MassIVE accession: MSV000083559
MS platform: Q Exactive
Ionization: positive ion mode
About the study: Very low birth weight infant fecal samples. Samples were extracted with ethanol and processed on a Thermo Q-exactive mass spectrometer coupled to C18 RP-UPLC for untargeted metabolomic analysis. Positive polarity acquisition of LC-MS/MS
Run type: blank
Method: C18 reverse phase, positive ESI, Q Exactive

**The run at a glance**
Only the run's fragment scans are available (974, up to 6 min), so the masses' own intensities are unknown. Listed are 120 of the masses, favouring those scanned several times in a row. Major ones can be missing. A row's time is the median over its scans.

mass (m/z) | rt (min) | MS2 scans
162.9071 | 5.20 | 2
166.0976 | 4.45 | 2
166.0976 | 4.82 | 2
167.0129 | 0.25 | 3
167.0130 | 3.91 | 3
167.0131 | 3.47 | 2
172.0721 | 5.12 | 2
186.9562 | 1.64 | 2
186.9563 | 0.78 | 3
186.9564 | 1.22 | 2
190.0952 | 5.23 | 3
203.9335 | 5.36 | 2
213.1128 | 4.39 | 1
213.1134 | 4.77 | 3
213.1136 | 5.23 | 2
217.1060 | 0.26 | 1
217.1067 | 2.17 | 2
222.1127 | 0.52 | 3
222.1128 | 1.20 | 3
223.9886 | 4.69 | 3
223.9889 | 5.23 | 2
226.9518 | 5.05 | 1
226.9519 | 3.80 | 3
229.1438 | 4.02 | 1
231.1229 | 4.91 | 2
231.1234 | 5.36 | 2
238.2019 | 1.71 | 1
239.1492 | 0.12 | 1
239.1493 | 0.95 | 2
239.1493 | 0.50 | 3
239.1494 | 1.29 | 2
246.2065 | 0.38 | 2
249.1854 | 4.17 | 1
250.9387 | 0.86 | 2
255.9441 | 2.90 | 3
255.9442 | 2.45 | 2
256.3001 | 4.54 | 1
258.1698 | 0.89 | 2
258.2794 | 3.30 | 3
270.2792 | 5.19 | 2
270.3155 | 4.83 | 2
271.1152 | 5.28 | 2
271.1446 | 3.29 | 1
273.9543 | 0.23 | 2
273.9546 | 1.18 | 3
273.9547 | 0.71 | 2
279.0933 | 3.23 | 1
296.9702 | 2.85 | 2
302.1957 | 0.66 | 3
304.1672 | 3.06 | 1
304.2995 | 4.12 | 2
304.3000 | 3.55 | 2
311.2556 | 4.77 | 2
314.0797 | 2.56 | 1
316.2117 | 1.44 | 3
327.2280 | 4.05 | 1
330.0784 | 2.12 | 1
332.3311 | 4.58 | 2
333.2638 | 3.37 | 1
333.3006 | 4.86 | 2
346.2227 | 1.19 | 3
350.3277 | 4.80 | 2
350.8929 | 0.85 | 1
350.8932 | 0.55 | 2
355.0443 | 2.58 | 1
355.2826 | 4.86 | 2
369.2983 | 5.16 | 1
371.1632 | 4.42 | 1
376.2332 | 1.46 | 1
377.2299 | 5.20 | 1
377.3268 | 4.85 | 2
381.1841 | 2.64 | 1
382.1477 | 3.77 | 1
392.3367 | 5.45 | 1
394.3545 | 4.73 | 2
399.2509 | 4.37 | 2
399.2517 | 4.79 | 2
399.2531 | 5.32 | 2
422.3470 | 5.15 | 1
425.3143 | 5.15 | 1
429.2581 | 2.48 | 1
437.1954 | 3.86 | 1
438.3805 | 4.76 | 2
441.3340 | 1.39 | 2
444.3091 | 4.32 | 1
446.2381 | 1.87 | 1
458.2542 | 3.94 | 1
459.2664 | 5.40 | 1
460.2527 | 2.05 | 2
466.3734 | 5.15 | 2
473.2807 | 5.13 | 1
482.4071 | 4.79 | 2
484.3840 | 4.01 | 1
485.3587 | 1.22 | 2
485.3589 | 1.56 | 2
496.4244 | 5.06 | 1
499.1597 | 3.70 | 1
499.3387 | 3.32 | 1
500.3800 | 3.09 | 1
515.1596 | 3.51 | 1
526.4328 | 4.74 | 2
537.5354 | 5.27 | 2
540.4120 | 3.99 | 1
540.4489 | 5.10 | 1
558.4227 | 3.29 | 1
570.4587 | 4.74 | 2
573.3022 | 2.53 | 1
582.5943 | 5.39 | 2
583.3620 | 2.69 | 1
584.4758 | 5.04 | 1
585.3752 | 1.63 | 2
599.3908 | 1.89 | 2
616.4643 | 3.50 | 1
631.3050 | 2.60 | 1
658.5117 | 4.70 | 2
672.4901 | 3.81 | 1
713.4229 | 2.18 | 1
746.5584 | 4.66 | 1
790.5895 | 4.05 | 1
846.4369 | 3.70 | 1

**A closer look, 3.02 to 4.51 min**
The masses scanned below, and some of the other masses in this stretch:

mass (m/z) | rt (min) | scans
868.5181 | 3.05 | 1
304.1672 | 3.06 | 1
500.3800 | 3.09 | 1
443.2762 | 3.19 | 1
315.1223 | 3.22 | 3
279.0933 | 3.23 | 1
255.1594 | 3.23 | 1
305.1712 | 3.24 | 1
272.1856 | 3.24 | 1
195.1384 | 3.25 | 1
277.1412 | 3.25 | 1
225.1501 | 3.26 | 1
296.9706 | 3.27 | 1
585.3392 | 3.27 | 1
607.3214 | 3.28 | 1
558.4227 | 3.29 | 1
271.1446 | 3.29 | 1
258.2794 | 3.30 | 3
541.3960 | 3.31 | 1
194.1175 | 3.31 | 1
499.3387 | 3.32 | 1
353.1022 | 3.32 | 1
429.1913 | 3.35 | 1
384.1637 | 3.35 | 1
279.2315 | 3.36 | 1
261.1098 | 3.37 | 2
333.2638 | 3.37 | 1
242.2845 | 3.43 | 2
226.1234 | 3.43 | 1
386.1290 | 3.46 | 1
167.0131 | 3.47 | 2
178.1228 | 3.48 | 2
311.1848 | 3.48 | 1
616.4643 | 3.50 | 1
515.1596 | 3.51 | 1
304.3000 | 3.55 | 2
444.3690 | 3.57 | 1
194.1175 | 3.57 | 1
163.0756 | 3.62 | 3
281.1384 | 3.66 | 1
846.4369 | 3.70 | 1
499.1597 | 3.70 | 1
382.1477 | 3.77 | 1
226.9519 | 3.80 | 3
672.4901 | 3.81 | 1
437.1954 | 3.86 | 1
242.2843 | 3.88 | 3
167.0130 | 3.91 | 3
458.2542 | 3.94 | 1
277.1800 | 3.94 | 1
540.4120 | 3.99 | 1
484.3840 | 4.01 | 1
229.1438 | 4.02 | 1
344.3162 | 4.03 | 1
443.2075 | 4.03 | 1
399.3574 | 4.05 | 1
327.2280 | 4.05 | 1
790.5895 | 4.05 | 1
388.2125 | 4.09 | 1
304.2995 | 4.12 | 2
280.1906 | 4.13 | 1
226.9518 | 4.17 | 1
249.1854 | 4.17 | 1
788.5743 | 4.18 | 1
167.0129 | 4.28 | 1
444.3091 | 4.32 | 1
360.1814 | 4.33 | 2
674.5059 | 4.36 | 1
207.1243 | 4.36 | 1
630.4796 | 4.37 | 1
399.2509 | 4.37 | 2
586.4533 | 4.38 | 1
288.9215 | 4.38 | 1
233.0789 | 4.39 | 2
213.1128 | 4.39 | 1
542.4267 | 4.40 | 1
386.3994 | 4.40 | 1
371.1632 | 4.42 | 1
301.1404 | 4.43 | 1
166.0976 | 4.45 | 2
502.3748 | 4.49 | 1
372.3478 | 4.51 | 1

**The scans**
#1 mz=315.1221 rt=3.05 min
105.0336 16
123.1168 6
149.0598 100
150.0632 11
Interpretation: Fragments: 149.0598 C9H9O2+, 105.0336 C7H5O+. [M+H]+ of C18H18O5, probably Diethylene glycol dibenzoate, O=C(OCCOCCOC(=O)c1ccccc1)c1ccccc1.
Chance of each structure for C18H18O5 [M+H]+: 84% Diethylene glycol dibenzoate, O=C(OCCOCCOC(=O)c1ccccc1)c1ccccc1; 16% none of these

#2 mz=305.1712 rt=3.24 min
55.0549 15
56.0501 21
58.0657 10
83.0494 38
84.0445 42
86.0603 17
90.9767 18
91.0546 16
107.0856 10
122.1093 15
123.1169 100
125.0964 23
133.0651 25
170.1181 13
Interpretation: Formula candidates: C13H25N2O6+, score 0.55. The first would be C13H24N2O6 as [M+H]+. Assuming C13H25N2O6+: fragments: 123.1169 C9H15+, 84.0445 C4H6NO+.

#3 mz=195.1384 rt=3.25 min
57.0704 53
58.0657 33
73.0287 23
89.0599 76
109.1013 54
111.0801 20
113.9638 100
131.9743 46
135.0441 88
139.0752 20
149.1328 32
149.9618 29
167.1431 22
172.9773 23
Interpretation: Assigned ions: 149.1328 C11H17+, 109.1013 C8H13+, 57.0704 C4H9+. Ion C12H19O2+, likely [M+H]+ of C12H18O2; structure open.

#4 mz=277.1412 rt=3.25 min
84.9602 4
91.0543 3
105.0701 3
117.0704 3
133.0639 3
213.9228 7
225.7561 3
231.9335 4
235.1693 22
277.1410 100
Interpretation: Composition C14H22NaO4+; not identified further. Another ion of the same compound would help confirm this.

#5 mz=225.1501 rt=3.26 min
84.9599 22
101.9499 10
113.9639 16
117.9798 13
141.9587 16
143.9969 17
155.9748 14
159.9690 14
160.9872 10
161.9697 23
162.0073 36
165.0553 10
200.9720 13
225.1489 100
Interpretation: Unknown.

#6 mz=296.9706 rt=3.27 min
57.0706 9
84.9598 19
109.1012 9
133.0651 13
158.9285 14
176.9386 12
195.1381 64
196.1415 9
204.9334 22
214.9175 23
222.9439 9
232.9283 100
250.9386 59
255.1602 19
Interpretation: Reads as inorganic or metal-containing ion.

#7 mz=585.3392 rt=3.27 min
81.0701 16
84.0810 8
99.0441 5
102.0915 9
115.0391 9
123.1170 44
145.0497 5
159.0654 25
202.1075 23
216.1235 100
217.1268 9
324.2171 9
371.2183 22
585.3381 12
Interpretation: Fragment formulas: 216.1235 C10H18NO4+, 159.0654 C7H11O4+, 123.1170 C9H15+. Tentative composition C29H49N2O10+.

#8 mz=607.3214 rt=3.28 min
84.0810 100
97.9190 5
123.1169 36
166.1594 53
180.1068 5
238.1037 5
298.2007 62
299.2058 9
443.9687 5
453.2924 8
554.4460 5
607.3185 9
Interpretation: Low-mass fragments fit 166.1594 C11H20N+, 123.1169 C9H15+, 84.0810 C5H10N+. Commonly read as 84.0810 (lysine or pipecolate immonium), though other structures fit.

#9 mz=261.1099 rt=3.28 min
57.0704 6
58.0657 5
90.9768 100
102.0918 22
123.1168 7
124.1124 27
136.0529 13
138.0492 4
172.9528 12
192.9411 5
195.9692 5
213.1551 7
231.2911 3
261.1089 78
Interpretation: Composition C13H18NaO4+; not identified further. Another ion of the same compound would help confirm this. Much of the strong signal is not assigned to this ion.

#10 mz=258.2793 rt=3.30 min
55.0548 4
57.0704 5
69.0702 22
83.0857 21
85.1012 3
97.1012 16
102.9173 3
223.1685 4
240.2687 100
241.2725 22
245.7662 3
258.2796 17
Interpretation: Assigned product ions: 240.2687 C16H34N+, 83.0857 C6H11+, 69.0702 C5H9+. Ion C16H36NO+, likely [M+H]+ of C16H35NO; structure open.
Chance of each structure for C16H35NO [M+H]+: 22% 1-aminohexadecan-2-ol, CCCCCCCCCCCCCCC(O)CN; 3% CCCCCCCCCCCCC(O)CCCN (in silico); 75% none of these

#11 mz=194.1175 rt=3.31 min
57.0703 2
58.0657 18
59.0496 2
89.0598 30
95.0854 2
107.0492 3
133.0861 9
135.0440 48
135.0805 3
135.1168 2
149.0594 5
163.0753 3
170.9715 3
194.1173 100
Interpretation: Composition C11H16NO2+; not identified further.
Chance of each structure for C11H16NO2 [M]+: 15% (4-carboxyphenyl)methyl-trimethylazanium, C[N+](C)(C)Cc1ccc(C(=O)O)cc1; 85% none of these

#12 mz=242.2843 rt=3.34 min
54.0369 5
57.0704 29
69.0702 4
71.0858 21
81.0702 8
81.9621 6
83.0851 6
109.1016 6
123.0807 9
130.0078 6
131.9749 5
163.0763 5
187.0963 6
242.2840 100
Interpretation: Composition C16H36N+; not identified further.
Chance of each structure for C16H35N [M+H]+: 11% Hexadecylamine, CCCCCCCCCCCCCCCCN; 89% none of these

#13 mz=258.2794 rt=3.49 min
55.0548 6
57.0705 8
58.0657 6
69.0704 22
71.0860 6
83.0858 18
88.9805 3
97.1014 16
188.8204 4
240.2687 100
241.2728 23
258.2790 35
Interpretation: Fragments: 240.2687 C16H34N+, 97.1014 C7H13+, 83.0858 C6H11+, 71.0860 C5H11+, 69.0704 C5H9+, 57.0705 C4H9+. Ion C16H36NO+, likely [M+H]+ of C16H35NO; structure open.
Chance of each structure for C16H35NO [M+H]+: 22% 1-aminohexadecan-2-ol, CCCCCCCCCCCCCCC(O)CN; 3% CCCCCCCCCCCCC(O)CCCN (in silico); 75% none of these

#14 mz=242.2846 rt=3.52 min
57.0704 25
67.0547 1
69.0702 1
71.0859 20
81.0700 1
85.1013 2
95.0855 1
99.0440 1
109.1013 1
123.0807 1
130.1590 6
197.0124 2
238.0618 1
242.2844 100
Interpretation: Assigned ions: 130.1590 C8H20N+, 71.0859 C5H11+, 57.0704 C4H9+. Composition C16H36N+; not identified further. Likely class: Organonitrogen compounds.

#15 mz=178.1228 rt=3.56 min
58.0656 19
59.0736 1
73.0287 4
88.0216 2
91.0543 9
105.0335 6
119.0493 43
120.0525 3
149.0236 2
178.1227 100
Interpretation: Fragment formulas: 119.0493 C8H7O+, 91.0543 C7H7+, 58.0656 C3H8N+. Composition C11H16NO+; not identified further.
Chance of each structure for C11H16NO [M]+: 34% (3-formylphenyl)methyl-trimethylazanium, C[N+](C)(C)Cc1cccc(C=O)c1; 27% (2-formylphenyl)methyl-trimethylazanium, C[N+](C)(C)Cc1ccccc1C=O; 16% trimethyl(phenacyl)azanium, C[N+](C)(C)CC(=O)c1ccccc1; 4% (4-formylphenyl)methyl-trimethylazanium, C[N+](C)(C)Cc1ccc(C=O)cc1; 19% none of these

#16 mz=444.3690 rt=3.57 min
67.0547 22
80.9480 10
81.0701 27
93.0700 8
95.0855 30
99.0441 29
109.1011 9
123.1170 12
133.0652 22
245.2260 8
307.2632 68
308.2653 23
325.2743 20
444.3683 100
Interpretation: Formula candidates: C25H50NO5+, score 0.48. Low-mass fragments fit 123.1170 C9H15+, 99.0441 C5H7O2+, 95.0855 C7H11+, 81.0701 C6H9+, 67.0547 C5H7+.

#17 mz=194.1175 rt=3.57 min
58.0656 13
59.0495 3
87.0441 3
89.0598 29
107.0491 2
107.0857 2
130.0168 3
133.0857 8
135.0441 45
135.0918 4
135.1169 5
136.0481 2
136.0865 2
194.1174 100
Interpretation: Fragment formulas: 135.1169 C10H15+, 135.0441 C8H7O2+, 107.0491 C7H7O+, 87.0441 C4H7O2+, 59.0495 C3H7O+, 58.0656 C3H8N+. Composition C11H16NO2+; not identified further.
Chance of each structure for C11H16NO2 [M]+: 15% (4-carboxyphenyl)methyl-trimethylazanium, C[N+](C)(C)Cc1ccc(C(=O)O)cc1; 85% none of these

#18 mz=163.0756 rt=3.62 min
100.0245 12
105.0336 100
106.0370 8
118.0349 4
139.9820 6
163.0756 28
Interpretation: Composition C10H11O2+; not identified further.
Chance of each structure: 5% 3-hydroxypropyl benzoate, O=C(OCCCO)c1ccccc1 as [M+H-H2O]+; 5% Benzoylacetone, CC(=O)CC(=O)c1ccccc1 as [M+H]+; 4% Allyl benzoate, C=CCOC(=O)c1ccccc1 as [M+H]+; 86% none of these

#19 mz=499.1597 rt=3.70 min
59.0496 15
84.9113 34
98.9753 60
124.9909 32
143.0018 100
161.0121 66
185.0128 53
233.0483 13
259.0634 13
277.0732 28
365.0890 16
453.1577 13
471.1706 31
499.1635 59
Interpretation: Low-mass fragments fit 59.0496 C3H7O+.

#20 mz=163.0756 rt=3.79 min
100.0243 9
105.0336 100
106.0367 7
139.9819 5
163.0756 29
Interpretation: Composition C10H11O2+; not identified further. May be an in-source fragment.

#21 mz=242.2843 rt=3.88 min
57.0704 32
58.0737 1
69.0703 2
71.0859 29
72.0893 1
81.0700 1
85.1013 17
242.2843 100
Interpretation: Assigned ions: 85.1013 C6H13+, 71.0859 C5H11+, 69.0703 C5H9+, 57.0704 C4H9+. Composition C16H36N+; not identified further. Likely class: Organonitrogen compounds.

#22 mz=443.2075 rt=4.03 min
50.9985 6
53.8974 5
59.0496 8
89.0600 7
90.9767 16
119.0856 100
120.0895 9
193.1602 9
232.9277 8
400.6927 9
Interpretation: Low-mass fragments fit 119.0856 C9H11+, 89.0600 C4H9O2+, 59.0496 C3H7O+.

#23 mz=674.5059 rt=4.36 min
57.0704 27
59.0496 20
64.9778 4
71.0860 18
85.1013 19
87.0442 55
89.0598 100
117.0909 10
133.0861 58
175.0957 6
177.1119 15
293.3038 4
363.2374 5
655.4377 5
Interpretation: Fragment formulas: 133.0861 C6H13O3+, 89.0598 C4H9O2+, 87.0442 C4H7O2+, 57.0704 C4H9+. Tentatively CCCCCCCCCCCOCCOCCOCCOCCOCCOCCOCCOCCOCCOCCOCCO or a related isomer (C33H68O12, [M+NH4]+).

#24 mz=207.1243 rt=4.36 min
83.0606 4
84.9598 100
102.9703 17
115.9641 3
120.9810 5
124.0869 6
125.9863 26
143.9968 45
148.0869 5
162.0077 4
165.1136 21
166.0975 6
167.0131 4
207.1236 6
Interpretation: Composition C10H15N4O+; not identified further. Another ion of the same compound would help confirm this. Much of the strong signal is not assigned to this ion.

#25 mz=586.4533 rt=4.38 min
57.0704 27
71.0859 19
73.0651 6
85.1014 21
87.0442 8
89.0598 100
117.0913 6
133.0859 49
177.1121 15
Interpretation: Assigned ions: 133.0859 C6H13O3+, 89.0598 C4H9O2+, 57.0704 C4H9+. Tentatively CCCCCCCCCCCOCCOCCOCCOCCOCCOCCOCCOCCOCCO or a related isomer (C29H60O10, [M+NH4]+). Likely class: Organooxygen compounds.

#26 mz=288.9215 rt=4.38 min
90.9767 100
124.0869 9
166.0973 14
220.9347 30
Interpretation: Reads as inorganic or metal-containing ion.

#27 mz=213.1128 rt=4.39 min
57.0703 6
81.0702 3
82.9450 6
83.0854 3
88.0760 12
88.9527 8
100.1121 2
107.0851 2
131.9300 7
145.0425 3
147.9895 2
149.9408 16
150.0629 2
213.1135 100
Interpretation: Losses from the precursor: C5H8O4 to 81.0702. Low-mass fragments fit 107.0851 C8H11+, 88.0760 C4H10NO+, 83.0854 C6H11+, 81.0702 C6H9+, 57.0703 C4H9+.

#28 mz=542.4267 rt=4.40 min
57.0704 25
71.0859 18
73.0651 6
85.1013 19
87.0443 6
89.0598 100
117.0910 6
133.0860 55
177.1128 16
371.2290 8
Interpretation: Fragments: 133.0860 C6H13O3+, 89.0598 C4H9O2+, 57.0704 C4H9+. Tentatively CCCCCCCCCCCOCCOCCOCCOCCOCCOCCOCCOCCO or a related isomer (C27H56O9, [M+NH4]+).

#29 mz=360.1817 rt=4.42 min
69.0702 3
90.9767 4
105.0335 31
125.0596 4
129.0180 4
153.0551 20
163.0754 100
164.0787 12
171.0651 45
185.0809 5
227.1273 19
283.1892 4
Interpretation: Ion C20H26NO5+, likely [M+NH4]+ of C20H22O5; structure open. Likely class: Benzene and substituted derivatives.

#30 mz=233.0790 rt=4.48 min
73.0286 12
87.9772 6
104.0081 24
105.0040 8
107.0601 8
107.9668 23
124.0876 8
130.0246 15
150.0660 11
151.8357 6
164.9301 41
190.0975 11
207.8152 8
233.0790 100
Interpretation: Composition C11H14NaO4+; not identified further. Another ion of the same compound would help confirm this.

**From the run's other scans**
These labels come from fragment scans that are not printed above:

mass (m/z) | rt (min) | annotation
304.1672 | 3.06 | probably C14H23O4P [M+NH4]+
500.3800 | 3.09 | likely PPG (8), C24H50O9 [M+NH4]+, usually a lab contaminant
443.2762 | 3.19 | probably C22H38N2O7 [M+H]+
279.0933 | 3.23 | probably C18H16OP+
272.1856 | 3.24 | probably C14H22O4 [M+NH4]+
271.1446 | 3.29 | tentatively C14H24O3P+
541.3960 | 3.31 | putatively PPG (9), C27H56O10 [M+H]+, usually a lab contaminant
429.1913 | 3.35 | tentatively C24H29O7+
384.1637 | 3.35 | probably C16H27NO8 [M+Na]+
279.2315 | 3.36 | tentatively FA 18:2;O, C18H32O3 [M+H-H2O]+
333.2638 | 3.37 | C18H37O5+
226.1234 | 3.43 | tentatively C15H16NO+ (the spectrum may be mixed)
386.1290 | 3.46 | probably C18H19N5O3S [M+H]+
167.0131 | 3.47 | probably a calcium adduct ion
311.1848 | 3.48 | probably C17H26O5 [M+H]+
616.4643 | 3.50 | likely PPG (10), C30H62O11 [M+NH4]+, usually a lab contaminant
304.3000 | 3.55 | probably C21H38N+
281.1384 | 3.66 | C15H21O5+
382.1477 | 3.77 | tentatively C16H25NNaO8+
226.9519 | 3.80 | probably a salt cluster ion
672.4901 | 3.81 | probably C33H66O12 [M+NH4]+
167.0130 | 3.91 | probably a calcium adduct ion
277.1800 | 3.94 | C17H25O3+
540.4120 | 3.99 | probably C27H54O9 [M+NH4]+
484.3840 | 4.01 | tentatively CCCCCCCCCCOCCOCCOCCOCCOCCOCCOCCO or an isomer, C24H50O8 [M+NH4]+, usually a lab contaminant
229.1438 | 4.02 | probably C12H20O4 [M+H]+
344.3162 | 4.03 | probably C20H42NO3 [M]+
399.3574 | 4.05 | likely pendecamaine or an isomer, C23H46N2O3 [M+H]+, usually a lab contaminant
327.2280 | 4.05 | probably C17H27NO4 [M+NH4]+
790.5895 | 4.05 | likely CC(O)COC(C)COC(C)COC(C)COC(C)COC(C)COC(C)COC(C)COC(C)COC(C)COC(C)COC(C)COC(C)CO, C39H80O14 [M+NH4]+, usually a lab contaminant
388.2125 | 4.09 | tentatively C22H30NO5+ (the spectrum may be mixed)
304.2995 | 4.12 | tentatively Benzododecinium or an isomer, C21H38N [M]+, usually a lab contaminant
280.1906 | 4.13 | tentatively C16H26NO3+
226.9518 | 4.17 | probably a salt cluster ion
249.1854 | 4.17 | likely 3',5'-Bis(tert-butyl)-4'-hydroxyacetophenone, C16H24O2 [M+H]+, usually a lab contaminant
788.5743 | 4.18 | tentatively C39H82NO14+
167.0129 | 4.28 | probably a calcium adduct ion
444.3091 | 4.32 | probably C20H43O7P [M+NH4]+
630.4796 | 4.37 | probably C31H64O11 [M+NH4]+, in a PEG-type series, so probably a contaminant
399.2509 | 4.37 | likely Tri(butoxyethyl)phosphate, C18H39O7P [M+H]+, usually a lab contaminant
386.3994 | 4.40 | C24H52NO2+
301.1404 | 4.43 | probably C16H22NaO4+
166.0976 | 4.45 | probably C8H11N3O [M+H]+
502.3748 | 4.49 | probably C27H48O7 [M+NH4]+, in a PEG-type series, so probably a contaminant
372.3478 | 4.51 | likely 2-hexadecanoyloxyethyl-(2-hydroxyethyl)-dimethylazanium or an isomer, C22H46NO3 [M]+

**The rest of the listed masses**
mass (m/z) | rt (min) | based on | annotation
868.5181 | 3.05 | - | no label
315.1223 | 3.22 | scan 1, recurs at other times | likely Diethylene glycol dibenzoate, C18H18O5 [M+H]+, usually a lab contaminant (perhaps background, or a peak's tail)
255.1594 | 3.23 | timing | probably [M+H]+ of the molecule that gives 272.1856 (C14H22O4)
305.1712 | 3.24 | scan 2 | no label
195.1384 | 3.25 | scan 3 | probably C12H18O2 [M+H]+
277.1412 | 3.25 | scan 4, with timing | probably [M+Na]+ of the molecule that gives 272.1856 (C14H22O4)
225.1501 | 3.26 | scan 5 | no label
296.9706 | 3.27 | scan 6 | probably an inorganic or metal-containing ion
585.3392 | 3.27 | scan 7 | tentatively C29H49N2O10+
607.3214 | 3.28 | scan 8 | no label
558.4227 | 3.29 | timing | probably [M+NH4]+ of the molecule that gives 541.3960 (putatively PPG (9)), usually a lab contaminant
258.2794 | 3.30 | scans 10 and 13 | probably C16H35NO [M+H]+
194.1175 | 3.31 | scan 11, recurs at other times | C11H16NO2+ (perhaps background, or a peak's tail)
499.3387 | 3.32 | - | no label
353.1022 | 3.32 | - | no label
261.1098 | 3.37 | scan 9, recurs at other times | probably C13H18NaO4+ (the spectrum may be mixed) (perhaps background, or a peak's tail)
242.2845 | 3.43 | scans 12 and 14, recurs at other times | C16H36N+ (perhaps background, or a peak's tail)
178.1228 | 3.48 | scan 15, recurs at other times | C11H16NO+ (perhaps background, or a peak's tail)
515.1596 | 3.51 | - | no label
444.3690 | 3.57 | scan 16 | no label
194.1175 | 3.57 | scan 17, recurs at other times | C11H16NO2+ (perhaps background, or a peak's tail)
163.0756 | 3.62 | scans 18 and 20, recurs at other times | C10H11O2+ (perhaps background, or a peak's tail)
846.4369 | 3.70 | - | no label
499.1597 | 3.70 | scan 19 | no label
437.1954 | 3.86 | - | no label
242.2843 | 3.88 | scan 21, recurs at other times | C16H36N+ (perhaps background, or a peak's tail)
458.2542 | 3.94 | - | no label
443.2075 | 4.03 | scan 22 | no label
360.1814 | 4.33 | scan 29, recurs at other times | probably C20H22O5 [M+NH4]+ (perhaps background, or a peak's tail)
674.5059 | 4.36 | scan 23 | tentatively CCCCCCCCCCCOCCOCCOCCOCCOCCOCCOCCOCCOCCOCCOCCO or an isomer, C33H68O12 [M+NH4]+, usually a lab contaminant
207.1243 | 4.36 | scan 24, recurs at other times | probably C10H15N4O+ (the spectrum may be mixed) (perhaps background, or a peak's tail)
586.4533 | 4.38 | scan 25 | tentatively CCCCCCCCCCCOCCOCCOCCOCCOCCOCCOCCOCCOCCO or an isomer, C29H60O10 [M+NH4]+, usually a lab contaminant
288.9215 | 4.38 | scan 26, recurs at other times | probably an inorganic or metal-containing ion (perhaps background, or a peak's tail)
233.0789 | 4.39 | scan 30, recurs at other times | probably C11H14NaO4+ (perhaps background, or a peak's tail)
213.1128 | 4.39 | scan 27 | no label
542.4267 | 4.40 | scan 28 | tentatively CCCCCCCCCCCOCCOCCOCCOCCOCCOCCOCCOCCO or an isomer, C27H56O9 [M+NH4]+, usually a lab contaminant
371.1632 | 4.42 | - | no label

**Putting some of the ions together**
- At 3.24 min, 3 masses probably come from one molecule, C14H22O4: 272.1856 [M+NH4]+, 255.1594 [M+H]+ and 277.1412 [M+Na]+.
- At 3.31 min, 2 masses probably come from one molecule, putatively PPG (9) (C27H56O10), usually a lab contaminant: 541.3960 [M+H]+ and 558.4227 [M+NH4]+.